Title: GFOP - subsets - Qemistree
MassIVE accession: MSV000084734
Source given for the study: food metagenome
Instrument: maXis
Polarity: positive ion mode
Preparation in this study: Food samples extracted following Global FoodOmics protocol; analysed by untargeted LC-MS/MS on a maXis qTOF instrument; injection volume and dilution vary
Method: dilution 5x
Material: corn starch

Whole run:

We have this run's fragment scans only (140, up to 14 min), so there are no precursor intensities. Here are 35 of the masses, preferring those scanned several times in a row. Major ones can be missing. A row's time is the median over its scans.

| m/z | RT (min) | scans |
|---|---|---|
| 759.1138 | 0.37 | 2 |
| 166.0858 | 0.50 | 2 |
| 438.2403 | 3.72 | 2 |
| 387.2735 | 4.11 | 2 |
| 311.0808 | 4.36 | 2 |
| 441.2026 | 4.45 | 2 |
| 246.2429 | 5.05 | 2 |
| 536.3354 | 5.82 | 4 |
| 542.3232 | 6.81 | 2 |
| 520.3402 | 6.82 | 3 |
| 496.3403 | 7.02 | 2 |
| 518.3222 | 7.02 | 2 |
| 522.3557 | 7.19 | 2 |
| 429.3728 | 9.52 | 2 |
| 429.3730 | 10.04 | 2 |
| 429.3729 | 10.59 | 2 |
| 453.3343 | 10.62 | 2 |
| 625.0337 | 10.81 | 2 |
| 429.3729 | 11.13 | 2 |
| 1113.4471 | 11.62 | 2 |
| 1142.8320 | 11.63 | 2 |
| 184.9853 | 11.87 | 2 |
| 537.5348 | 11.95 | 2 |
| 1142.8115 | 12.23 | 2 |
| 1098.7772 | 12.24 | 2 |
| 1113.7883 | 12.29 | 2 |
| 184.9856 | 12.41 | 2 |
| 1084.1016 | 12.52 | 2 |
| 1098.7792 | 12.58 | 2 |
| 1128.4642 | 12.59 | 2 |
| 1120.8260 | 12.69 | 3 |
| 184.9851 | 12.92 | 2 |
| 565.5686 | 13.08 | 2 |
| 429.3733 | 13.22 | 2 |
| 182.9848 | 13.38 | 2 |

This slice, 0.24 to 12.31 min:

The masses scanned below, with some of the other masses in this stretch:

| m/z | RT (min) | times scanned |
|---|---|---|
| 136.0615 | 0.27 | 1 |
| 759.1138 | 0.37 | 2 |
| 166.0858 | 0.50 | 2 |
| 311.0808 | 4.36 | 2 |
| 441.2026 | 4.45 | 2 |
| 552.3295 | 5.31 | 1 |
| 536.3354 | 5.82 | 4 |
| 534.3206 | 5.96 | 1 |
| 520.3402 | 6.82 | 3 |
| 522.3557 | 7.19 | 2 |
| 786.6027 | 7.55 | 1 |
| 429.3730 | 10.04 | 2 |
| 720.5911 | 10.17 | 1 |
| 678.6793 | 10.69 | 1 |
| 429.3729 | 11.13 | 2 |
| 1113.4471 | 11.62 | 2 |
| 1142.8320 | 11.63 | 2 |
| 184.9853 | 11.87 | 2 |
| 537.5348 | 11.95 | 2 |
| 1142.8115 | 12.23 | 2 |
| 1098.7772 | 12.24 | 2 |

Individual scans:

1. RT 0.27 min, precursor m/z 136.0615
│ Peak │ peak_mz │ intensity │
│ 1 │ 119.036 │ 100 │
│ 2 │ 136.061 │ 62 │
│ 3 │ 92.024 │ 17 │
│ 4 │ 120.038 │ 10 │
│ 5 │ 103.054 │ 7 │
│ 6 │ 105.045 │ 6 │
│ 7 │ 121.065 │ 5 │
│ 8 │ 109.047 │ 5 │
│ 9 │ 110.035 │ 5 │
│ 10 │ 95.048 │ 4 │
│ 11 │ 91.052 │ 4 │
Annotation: Ion formula C5H6N5+; adduct and structure open. A better scan would help confirm this.
Peaks:
92.024 = C4H2N3+
119.036 = C5H3N4+
136.061 = precursor

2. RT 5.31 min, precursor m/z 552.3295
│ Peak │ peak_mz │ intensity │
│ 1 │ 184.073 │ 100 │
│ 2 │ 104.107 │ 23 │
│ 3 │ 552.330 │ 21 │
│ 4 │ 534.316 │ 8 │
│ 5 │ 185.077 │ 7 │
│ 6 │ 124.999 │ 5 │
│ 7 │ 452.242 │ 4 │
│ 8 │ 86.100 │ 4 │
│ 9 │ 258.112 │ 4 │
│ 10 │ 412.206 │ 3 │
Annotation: Tentatively the lipid LPC 18:2;O2 (C26H50NO9P, [M+H]+).
Peaks:
104.107 = C5H14NO+
124.999 = C2H6O4P+
184.073 = C5H15NO4P+
534.316 = C26H49NO8P+
552.330 = precursor

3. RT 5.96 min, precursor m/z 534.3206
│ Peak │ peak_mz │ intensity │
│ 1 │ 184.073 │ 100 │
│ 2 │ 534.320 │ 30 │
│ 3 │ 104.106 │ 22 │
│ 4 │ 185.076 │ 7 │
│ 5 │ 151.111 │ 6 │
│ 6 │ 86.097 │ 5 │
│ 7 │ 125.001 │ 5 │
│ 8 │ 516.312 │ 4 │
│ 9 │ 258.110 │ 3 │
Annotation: Likely the lipid PC 18:2 (C26H48NO8P, [M+H]+).
Peaks:
86.097 = C5H12N+
125.001 = C2H6O4P+
184.073 = C5H15NO4P+
534.320 = precursor

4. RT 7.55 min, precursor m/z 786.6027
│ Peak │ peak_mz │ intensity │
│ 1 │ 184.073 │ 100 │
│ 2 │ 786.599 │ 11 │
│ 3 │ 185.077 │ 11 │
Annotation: Ion formula C44H85NO8P+; adduct and structure open. Likely class: Glycerophospholipids.
Peaks:
184.073 = C5H15NO4P+
786.599 = precursor

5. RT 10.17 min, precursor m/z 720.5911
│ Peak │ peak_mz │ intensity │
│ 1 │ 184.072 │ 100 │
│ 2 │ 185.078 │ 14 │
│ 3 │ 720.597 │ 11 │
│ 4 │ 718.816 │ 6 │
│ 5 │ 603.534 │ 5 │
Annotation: Likely the lipid PC O-32:0 (C40H82NO7P, [M+H]+).
Peaks:
184.072 = C5H15NO4P+
603.534 = C39H71O4+
720.597 = precursor

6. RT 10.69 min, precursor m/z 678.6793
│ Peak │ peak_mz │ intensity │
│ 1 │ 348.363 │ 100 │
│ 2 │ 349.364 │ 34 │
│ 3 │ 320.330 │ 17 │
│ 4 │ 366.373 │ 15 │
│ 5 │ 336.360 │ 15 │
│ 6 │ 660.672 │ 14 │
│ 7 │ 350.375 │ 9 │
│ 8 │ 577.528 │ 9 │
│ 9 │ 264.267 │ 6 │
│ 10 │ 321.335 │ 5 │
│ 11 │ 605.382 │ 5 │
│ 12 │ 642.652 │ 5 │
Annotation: Likely the lipid Cer 44:1;O2 (C44H87NO3, [M+H]+).
Peaks:
264.267 = C18H34N+
320.330 = C22H42N+
348.363 = C24H46N+
366.373 = C24H48NO+
642.652 = C44H84NO+

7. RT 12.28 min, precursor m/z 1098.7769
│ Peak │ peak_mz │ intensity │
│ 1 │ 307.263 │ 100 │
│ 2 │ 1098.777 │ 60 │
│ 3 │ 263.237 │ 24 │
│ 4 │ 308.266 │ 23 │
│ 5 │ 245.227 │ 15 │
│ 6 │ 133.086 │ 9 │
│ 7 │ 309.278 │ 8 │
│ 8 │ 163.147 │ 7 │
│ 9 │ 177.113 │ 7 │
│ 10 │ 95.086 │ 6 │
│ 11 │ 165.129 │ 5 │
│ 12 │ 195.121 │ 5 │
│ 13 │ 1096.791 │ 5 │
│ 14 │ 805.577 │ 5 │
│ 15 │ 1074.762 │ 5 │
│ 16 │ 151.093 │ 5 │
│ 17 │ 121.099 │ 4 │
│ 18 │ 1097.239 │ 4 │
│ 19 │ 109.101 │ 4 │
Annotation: Low-mass fragments fit 165.129 C11H17O+, 95.086 C7H11+. No formula scored well. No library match.

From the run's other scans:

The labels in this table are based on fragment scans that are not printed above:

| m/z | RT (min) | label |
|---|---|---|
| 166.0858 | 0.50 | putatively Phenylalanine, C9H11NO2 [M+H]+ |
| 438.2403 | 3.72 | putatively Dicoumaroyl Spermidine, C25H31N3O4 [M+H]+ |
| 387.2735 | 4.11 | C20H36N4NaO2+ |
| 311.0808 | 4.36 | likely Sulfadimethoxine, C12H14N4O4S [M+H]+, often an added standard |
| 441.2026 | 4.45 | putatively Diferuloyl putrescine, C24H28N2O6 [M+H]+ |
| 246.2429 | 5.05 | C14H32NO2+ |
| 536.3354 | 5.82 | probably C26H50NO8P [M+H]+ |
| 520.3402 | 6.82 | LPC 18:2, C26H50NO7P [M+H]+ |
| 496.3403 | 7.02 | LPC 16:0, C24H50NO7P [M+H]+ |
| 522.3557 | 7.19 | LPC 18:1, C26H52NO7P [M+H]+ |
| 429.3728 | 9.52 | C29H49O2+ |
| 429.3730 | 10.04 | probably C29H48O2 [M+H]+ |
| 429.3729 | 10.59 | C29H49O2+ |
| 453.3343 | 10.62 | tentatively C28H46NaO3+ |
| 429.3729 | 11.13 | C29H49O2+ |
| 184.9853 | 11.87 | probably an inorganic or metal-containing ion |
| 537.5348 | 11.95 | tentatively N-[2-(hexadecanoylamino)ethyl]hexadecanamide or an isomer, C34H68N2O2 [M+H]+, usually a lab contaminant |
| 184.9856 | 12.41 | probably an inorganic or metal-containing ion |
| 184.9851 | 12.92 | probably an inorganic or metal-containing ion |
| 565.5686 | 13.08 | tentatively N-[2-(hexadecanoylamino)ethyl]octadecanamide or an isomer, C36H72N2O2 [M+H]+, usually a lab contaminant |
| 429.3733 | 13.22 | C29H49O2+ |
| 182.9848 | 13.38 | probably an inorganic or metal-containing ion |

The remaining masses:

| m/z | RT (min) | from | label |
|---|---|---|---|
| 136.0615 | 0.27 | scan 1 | probably C5H6N5+ |
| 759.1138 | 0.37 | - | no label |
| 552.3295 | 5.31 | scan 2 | tentatively LPC 18:2;O2, C26H50NO9P [M+H]+ |
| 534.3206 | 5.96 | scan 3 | likely PC 18:2, C26H48NO8P [M+H]+ |
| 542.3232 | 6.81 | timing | probably [M+Na]+ of the molecule that gives 520.3402 (LPC 18:2) |
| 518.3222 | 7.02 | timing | probably [M+Na]+ of the molecule that gives 496.3403 (LPC 16:0) |
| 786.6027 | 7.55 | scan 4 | C44H85NO8P+ |
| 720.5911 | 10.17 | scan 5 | likely PC O-32:0, C40H82NO7P [M+H]+ |
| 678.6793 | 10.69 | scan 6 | likely Cer 44:1;O2, C44H87NO3 [M+H]+ |
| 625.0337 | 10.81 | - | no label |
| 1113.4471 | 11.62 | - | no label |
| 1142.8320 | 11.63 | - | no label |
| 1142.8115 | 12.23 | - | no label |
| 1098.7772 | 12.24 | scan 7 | no label |
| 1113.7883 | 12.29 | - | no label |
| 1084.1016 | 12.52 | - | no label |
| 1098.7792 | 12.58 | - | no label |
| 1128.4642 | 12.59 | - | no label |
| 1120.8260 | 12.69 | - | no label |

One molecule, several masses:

- At 6.82 min, 2 masses probably come from one molecule, LPC 18:2 (C26H50NO7P): 520.3402 [M+H]+ and 542.3232 [M+Na]+.
- At 7.02 min, 2 masses probably come from one molecule, LPC 16:0 (C24H50NO7P): 496.3403 [M+H]+ and 518.3222 [M+Na]+.